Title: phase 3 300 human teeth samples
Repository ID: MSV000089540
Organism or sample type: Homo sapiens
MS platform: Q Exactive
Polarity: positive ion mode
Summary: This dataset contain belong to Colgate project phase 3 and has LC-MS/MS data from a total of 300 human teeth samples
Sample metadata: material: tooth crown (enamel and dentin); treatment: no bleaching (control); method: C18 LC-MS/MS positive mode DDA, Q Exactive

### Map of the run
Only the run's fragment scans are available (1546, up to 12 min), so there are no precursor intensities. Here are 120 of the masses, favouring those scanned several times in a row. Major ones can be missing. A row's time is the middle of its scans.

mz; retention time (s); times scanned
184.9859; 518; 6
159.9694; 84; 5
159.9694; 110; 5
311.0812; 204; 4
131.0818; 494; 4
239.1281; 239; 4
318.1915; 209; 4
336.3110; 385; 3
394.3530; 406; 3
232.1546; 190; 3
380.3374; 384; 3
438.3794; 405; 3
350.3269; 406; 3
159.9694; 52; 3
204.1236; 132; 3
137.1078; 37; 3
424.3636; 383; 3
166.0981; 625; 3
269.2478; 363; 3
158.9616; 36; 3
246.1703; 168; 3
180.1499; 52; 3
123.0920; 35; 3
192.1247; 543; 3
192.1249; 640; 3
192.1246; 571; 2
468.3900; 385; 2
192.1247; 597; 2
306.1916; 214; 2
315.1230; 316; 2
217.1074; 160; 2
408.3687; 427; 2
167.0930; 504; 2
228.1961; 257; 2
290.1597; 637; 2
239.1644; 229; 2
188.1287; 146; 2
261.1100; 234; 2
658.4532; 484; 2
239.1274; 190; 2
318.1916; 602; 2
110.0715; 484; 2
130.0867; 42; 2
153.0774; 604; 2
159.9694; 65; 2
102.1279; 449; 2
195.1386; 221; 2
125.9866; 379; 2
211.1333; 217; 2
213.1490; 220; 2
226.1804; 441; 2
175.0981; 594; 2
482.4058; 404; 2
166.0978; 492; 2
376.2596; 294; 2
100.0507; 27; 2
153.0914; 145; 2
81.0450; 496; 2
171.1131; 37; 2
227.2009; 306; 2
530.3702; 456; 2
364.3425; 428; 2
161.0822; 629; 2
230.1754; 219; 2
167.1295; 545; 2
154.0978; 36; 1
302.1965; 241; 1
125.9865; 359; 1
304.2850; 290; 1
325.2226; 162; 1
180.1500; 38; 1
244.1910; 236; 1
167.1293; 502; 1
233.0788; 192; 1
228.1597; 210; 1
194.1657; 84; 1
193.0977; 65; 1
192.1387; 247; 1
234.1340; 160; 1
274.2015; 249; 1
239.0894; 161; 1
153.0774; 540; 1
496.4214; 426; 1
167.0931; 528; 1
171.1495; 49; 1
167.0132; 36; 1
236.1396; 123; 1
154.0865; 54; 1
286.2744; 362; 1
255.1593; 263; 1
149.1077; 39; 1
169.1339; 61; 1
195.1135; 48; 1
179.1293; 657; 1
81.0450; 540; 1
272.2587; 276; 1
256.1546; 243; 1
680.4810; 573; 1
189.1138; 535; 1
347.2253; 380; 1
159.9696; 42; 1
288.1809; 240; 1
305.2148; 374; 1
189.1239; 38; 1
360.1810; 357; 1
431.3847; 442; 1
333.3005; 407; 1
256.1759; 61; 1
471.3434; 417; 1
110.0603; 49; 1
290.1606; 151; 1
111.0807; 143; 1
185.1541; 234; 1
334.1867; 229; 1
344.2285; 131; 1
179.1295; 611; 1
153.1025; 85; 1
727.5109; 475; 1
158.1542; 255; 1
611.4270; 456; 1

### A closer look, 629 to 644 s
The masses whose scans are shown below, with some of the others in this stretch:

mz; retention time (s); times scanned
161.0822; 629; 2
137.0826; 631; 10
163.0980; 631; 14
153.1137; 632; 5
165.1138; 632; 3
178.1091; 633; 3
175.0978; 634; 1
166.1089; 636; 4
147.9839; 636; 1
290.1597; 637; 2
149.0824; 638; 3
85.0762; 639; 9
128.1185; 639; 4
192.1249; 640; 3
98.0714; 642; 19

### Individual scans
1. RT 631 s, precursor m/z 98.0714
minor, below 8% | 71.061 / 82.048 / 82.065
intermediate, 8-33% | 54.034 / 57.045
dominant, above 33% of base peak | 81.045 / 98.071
Composition C4H8N3+; not identified further. Confidence 1.00.
Peak assignments:
- 98.071: C4H8N3+ precursor
- 81.045: C4H5N2+ loss of NH3
- 57.045: C2H5N2+ loss of C2H3N
- 54.034: C3H4N+ loss of CH4N2

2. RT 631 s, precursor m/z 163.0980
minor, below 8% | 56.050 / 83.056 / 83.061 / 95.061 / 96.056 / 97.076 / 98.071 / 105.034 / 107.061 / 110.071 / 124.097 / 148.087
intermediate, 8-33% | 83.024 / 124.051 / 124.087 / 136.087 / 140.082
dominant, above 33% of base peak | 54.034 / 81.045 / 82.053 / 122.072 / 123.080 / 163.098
Composition C8H11N4+; not identified further. Confidence 1.00.
Peak assignments:
- 163.098: C8H11N4+ precursor
- 136.087: C7H10N3+ loss of HCN
- 124.087: C6H10N3+ loss of C2HN
- 123.080: C6H9N3+•
- 122.072: C6H8N3+ loss of C2H3N
- 98.071: C4H8N3+ loss of C4H3N
- 95.061: C5H7N2+ loss of C3H4N2
- 83.061: C4H7N2+ loss of C4H4N2
- 81.045: C4H5N2+ loss of C4H6N2
- 54.034: C3H4N+ loss of C5H7N3

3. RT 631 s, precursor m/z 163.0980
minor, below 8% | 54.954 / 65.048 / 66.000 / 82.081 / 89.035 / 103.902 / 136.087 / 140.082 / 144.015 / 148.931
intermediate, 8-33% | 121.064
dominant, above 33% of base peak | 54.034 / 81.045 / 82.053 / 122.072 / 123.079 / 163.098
Composition C8H11N4+; not identified further. Confidence 1.00.
Peak assignments:
- 163.098: C8H11N4+ precursor
- 136.087: C7H10N3+ loss of HCN
- 123.079: C6H9N3+•
- 122.072: C6H8N3+ loss of C2H3N
- 121.064: C6H7N3+•
- 81.045: C4H5N2+ loss of C4H6N2
- 54.034: C3H4N+ loss of C5H7N3

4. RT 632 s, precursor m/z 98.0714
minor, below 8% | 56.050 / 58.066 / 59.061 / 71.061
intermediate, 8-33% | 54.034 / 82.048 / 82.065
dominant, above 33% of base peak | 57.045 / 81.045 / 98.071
Composition C4H8N3+; not identified further. Confidence 1.00.
Peak assignments:
- 98.071: C4H8N3+ precursor
- 81.045: C4H5N2+ loss of NH3
- 57.045: C2H5N2+ loss of C2H3N
- 54.034: C3H4N+ loss of CH4N2

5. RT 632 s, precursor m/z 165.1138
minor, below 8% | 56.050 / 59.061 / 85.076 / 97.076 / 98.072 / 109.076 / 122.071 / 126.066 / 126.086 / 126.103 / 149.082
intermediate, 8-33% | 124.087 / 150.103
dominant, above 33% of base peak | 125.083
Composition C8H13N4+; not identified further. Confidence 0.95.
Peak assignments:
- 149.082: C7H9N4+ loss of CH4
- 125.083: C5H9N4+ loss of C3H4
- 124.087: C6H10N3+ loss of C2H3N
- 109.076: C6H9N2+ loss of C2H4N2

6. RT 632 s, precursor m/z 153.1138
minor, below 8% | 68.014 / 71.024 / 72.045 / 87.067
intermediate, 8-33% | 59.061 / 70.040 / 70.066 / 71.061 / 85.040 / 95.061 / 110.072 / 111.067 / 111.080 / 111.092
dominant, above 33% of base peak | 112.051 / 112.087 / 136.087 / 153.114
Composition C7H13N4+; not identified further. Confidence 0.99.
Peak assignments:
- 153.114: C7H13N4+ precursor
- 136.087: C7H10N3+ loss of NH3
- 112.087: C5H10N3+ loss of C2H3N
- 111.092: C6H11N2+ loss of CH2N2
- 111.067: C4H7N4+ loss of C3H6
- 110.072: C5H8N3+ loss of C2H5N
- 95.061: C5H7N2+ loss of C2H6N2
- 71.061: C3H7N2+ loss of C4H6N2
- 70.066: C4H8N+ loss of C3H5N3
- 59.061: C2H7N2+ loss of C5H6N2

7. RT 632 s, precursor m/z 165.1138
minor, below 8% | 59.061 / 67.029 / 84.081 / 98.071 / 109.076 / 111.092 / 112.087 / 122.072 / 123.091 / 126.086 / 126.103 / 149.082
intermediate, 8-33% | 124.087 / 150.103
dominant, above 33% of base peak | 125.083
Composition C8H13N4+; not identified further. Confidence 0.95.
Peak assignments:
- 149.082: C7H9N4+ loss of CH4
- 126.103: C6H12N3+ loss of C2HN
- 125.083: C5H9N4+ loss of C3H4
- 124.087: C6H10N3+ loss of C2H3N
- 109.076: C6H9N2+ loss of C2H4N2
- 59.061: C2H7N2+ loss of C6H6N2

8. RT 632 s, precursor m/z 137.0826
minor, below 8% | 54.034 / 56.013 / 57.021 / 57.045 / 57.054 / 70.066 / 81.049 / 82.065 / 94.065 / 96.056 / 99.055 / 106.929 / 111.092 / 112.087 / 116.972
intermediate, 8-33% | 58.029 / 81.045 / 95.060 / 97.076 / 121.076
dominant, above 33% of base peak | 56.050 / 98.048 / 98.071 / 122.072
Composition C6H9N4+; not identified further. Confidence 0.99.
Peak assignments:
- 98.071: C4H8N3+ loss of C2HN
- 97.076: C5H9N2+ loss of CN2
- 96.056: C4H6N3+ loss of C2H3N
- 95.060: C5H7N2+ loss of CH2N2
- 82.065: C5H8N+ loss of CHN3
- 81.045: C4H5N2+ loss of C2H4N2
- 57.045: C2H5N2+ loss of C4H4N2
- 56.050: C3H6N+ loss of C3H3N3

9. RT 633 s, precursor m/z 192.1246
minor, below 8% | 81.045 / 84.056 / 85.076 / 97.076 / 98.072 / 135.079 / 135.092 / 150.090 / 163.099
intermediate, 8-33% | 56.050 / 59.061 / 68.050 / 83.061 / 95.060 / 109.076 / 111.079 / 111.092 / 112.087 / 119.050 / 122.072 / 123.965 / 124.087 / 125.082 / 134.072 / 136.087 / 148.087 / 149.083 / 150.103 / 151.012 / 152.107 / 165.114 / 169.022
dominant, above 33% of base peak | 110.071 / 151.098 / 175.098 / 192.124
Composition C9H14N5+; not identified further. Confidence 1.00.
Peak assignments:
- 192.124: C9H14N5+ precursor
- 175.098: C9H11N4+ loss of NH3
- 165.114: C8H13N4+ loss of HCN
- 163.099: C8H11N4+ loss of CH3N
- 152.107: C7H12N4+•
- 151.098: C7H11N4+ loss of C2H3N
- 150.103: C8H12N3+ loss of CH2N2
- 149.083: C7H9N4+ loss of C2H5N
- 148.087: C8H10N3+ loss of CH4N2
- 136.087: C7H10N3+ loss of C2H4N2
- 135.092: C8H11N2+ loss of CH3N3
- 134.072: C7H8N3+ loss of C2H6N2
- 125.082: C5H9N4+ loss of C4H5N
- 124.087: C6H10N3+ loss of C3H4N2
- 122.072: C6H8N3+ loss of C3H6N2
- 112.087: C5H10N3+ loss of C4H4N2
- 111.092: C6H11N2+ loss of C3H3N3
- 110.071: C5H8N3+ loss of C4H6N2
- 109.076: C6H9N2+ loss of C3H5N3
- 98.072: C4H8N3+ loss of C5H6N2
- 97.076: C5H9N2+ loss of C4H5N3
- 95.060: C5H7N2+ loss of C4H7N3
- 85.076: C4H9N2+ loss of C5H5N3
- 84.056: C3H6N3+ loss of C6H8N2
- 83.061: C4H7N2+ loss of C5H7N3
- 81.045: C4H5N2+ loss of C5H9N3
- 68.050: C4H6N+ loss of C5H8N4
- 59.061: C2H7N2+ loss of C7H7N3
- 56.050: C3H6N+ loss of C6H8N4

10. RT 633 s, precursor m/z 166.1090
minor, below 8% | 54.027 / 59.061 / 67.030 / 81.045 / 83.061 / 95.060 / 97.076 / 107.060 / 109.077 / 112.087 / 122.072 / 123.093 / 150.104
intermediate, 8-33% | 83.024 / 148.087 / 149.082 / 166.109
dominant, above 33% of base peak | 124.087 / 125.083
Composition C7H12N5+; not identified further. Confidence 1.00.
Peak assignments:
- 166.109: C7H12N5+ precursor
- 149.082: C7H9N4+ loss of NH3
- 125.083: C5H9N4+ loss of C2H3N
- 124.087: C6H10N3+ loss of CH2N2
- 122.072: C6H8N3+ loss of CH4N2
- 112.087: C5H10N3+ loss of C2H2N2
- 109.077: C6H9N2+ loss of CH3N3
- 83.061: C4H7N2+ loss of C3H5N3
- 81.045: C4H5N2+ loss of C3H7N3
- 67.030: C3H3N2+ loss of C4H9N3

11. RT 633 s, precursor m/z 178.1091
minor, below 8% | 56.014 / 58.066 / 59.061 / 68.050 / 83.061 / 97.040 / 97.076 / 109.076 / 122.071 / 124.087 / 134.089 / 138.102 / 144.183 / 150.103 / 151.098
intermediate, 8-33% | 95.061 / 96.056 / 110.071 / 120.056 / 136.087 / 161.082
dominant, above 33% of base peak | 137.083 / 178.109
Composition C8H12N5+; not identified further. Confidence 1.00.
Peak assignments:
- 178.109: C8H12N5+ precursor
- 161.082: C8H9N4+ loss of NH3
- 151.098: C7H11N4+ loss of HCN
- 137.083: C6H9N4+ loss of C2H3N
- 136.087: C7H10N3+ loss of CH2N2
- 124.087: C6H10N3+ loss of C2H2N2
- 122.071: C6H8N3+ loss of C2H4N2
- 120.056: C6H6N3+ loss of C2H6N2
- 110.071: C5H8N3+ loss of C3H4N2
- 97.076: C5H9N2+ loss of C3H3N3
- 96.056: C4H6N3+ loss of C4H6N2
- 95.061: C5H7N2+ loss of C3H5N3
- 59.061: C2H7N2+ loss of C6H5N3

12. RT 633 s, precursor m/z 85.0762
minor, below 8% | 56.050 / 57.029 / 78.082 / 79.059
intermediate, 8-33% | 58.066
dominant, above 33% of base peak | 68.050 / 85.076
Composition C4H9N2+; not identified further. Confidence 1.00.
Peak assignments:
- 85.076: C4H9N2+ precursor
- 68.050: C4H6N+ loss of NH3
- 58.066: C3H8N+ loss of HCN
- 56.050: C3H6N+ loss of CH3N

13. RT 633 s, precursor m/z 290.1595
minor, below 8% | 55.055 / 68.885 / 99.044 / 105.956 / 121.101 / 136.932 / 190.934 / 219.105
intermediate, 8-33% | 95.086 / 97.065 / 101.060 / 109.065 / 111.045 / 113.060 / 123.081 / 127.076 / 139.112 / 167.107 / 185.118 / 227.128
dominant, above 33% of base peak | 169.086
C13H24NO6+; most likely C13H20O6 as [M+NH4]+. No structure assigned. Confidence 0.91.
Peak assignments:
- 227.128: C12H19O4+ loss of CH5NO2
- 185.118: C10H17O3+ loss of C3H7NO3
- 169.086: C9H13O3+ loss of C4H11NO3
- 167.107: C10H15O2+ loss of C3H9NO4
- 139.112: C9H15O+ loss of C4H9NO5
- 127.076: C7H11O2+ loss of C6H13NO4
- 123.081: C8H11O+ loss of C5H13NO5
- 121.101: C9H13+ loss of C4H11NO6
- 113.060: C6H9O2+ loss of C7H15NO4
- 111.045: C6H7O2+ loss of C7H17NO4
- 109.065: C7H9O+ loss of C6H15NO5
- 101.060: C5H9O2+ loss of C8H15NO4
- 99.044: C5H7O2+ loss of C8H17NO4
- 97.065: C6H9O+ loss of C7H15NO5
- 95.086: C7H11+ loss of C6H13NO6
- 55.055: C4H7+

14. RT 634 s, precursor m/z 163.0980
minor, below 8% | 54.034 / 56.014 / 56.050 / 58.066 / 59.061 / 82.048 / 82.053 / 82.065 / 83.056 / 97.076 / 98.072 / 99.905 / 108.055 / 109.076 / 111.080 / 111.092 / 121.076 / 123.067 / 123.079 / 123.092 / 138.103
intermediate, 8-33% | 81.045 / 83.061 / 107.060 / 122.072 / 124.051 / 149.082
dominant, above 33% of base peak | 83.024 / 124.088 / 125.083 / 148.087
Composition C8H11N4+; not identified further. Confidence 0.98.
Peak assignments:
- 149.082: C7H9N4+ loss of CH2
- 125.083: C5H9N4+ loss of C3H2
- 124.088: C6H10N3+ loss of C2HN
- 123.092: C7H11N2+ loss of CN2
- 122.072: C6H8N3+ loss of C2H3N
- 107.060: C6H7N2+ loss of C2H4N2
- 98.072: C4H8N3+ loss of C4H3N
- 97.076: C5H9N2+ loss of C3H2N2
- 83.061: C4H7N2+ loss of C4H4N2
- 82.065: C5H8N+ loss of C3H3N3
- 81.045: C4H5N2+ loss of C4H6N2
- 59.061: C2H7N2+ loss of C6H4N2
- 54.034: C3H4N+ loss of C5H7N3

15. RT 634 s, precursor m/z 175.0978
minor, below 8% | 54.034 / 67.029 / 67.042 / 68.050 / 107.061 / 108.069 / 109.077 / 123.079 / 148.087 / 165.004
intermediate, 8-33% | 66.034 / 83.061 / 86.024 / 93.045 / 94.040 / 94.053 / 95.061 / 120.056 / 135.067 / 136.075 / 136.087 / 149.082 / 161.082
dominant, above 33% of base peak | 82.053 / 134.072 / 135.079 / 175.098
Composition C9H11N4+; not identified further. Confidence 1.00.
Peak assignments:
- 175.098: C9H11N4+ precursor
- 161.082: C8H9N4+ loss of CH2
- 149.082: C7H9N4+ loss of C2H2
- 148.087: C8H10N3+ loss of HCN
- 136.087: C7H10N3+ loss of C2HN
- 135.079: C7H9N3+•
- 135.067: C6H7N4+ loss of C3H4
- 134.072: C7H8N3+ loss of C2H3N
- 120.056: C6H6N3+ loss of C3H5N
- 109.077: C6H9N2+ loss of C3H2N2
- 107.061: C6H7N2+ loss of C3H4N2
- 95.061: C5H7N2+ loss of C4H4N2
- 94.053: C5H6N2+•
- 94.040: C4H4N3+ loss of C5H7N
- 93.045: C5H5N2+ loss of C4H6N2
- 83.061: C4H7N2+ loss of C5H4N2
- 68.050: C4H6N+ loss of C5H5N3
- 67.029: C3H3N2+ loss of C6H8N2
- 66.034: C4H4N+ loss of C5H7N3
- 54.034: C3H4N+ loss of C6H7N3

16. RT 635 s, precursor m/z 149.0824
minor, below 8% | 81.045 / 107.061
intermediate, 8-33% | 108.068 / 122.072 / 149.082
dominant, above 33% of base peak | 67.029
Composition C7H9N4+; not identified further. Confidence 1.00.
Peak assignments:
- 149.082: C7H9N4+ precursor
- 122.072: C6H8N3+ loss of HCN
- 108.068: C6H8N2+•
- 67.029: C3H3N2+ loss of C4H6N2

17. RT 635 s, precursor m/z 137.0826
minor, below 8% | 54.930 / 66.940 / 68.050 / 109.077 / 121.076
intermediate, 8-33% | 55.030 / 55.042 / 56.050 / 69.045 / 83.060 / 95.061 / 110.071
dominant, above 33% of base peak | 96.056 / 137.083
Composition C6H9N4+; not identified further. Confidence 0.99.
Peak assignments:
- 137.083: C6H9N4+ precursor
- 110.071: C5H8N3+ loss of HCN
- 96.056: C4H6N3+ loss of C2H3N
- 95.061: C5H7N2+ loss of CH2N2
- 83.060: C4H7N2+ loss of C2H2N2
- 69.045: C3H5N2+ loss of C3H4N2
- 68.050: C4H6N+ loss of C2H3N3
- 56.050: C3H6N+ loss of C3H3N3
- 55.030: C2H3N2+ loss of C4H6N2

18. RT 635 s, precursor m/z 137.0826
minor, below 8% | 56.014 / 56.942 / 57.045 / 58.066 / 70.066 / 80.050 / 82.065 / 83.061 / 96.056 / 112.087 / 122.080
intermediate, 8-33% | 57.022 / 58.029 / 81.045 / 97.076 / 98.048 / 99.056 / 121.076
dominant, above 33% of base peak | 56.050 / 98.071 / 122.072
Composition C6H9N4+; not identified further. Confidence 0.99.
Peak assignments:
- 98.071: C4H8N3+ loss of C2HN
- 97.076: C5H9N2+ loss of CN2
- 96.056: C4H6N3+ loss of C2H3N
- 83.061: C4H7N2+ loss of C2H2N2
- 82.065: C5H8N+ loss of CHN3
- 81.045: C4H5N2+ loss of C2H4N2
- 80.050: C5H6N+ loss of CH3N3
- 70.066: C4H8N+ loss of C2HN3
- 57.045: C2H5N2+ loss of C4H4N2
- 56.050: C3H6N+ loss of C3H3N3

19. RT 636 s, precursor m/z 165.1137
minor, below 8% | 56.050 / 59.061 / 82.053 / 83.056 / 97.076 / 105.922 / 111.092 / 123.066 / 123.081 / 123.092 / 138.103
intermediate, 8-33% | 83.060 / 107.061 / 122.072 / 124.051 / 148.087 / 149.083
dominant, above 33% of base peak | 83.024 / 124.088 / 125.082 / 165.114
Composition C8H13N4+; not identified further. Confidence 1.00.
Peak assignments:
- 165.114: C8H13N4+ precursor
- 149.083: C7H9N4+ loss of CH4
- 148.087: C8H10N3+ loss of NH3
- 138.103: C7H12N3+ loss of HCN
- 125.082: C5H9N4+ loss of C3H4
- 124.088: C6H10N3+ loss of C2H3N
- 123.092: C7H11N2+ loss of CH2N2
- 123.066: C5H7N4+ loss of C3H6
- 122.072: C6H8N3+ loss of C2H5N
- 111.092: C6H11N2+ loss of C2H2N2
- 107.061: C6H7N2+ loss of C2H6N2
- 97.076: C5H9N2+ loss of C3H4N2
- 83.060: C4H7N2+ loss of C4H6N2
- 59.061: C2H7N2+ loss of C6H6N2
- 56.050: C3H6N+ loss of C5H7N3

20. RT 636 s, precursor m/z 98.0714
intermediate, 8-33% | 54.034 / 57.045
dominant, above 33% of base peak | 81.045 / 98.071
Composition C4H8N3+; not identified further. Confidence 1.00.
Peak assignments:
- 98.071: C4H8N3+ precursor
- 81.045: C4H5N2+ loss of NH3
- 57.045: C2H5N2+ loss of C2H3N
- 54.034: C3H4N+ loss of CH4N2

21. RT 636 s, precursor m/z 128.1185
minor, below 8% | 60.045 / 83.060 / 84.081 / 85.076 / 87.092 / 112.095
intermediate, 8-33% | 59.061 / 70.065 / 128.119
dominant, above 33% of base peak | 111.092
Composition C6H14N3+; not identified further. Confidence 1.00.
Ranked candidates for C6H13N3 [M+H]+:
- 2-(2-methyl-4,5-dihydroimidazol-1-yl)ethanamine, CC1=NCCN1CCN, p=10%
- something else, p=90%
Peak assignments:
- 128.119: C6H14N3+ precursor
- 111.092: C6H11N2+ loss of NH3
- 85.076: C4H9N2+ loss of C2H5N
- 70.065: C4H8N+ loss of C2H6N2
- 59.061: C2H7N2+ loss of C4H7N

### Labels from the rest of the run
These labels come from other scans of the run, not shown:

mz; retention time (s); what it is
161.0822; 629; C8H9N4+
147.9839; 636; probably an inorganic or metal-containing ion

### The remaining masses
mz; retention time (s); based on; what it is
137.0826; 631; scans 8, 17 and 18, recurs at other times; C6H9N4+ (perhaps background, or a peak's tail)
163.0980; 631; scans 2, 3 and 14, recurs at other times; C8H11N4+ (perhaps background, or a peak's tail)
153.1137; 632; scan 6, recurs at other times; C7H13N4+ (perhaps background, or a peak's tail)
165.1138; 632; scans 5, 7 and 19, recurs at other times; C8H13N4+ (perhaps background, or a peak's tail)
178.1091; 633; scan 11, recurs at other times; C8H12N5+ (perhaps background, or a peak's tail)
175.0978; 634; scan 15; C9H11N4+
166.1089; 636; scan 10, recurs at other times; C7H12N5+ (perhaps background, or a peak's tail)
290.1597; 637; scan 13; probably C13H20O6 [M+NH4]+
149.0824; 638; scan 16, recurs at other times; C7H9N4+ (perhaps background, or a peak's tail)
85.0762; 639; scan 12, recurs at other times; C4H9N2+ (perhaps background, or a peak's tail)
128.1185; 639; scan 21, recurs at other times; C6H14N3+ (perhaps background, or a peak's tail)
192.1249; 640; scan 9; C9H14N5+
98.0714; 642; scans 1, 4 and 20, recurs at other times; C4H8N3+ (perhaps background, or a peak's tail)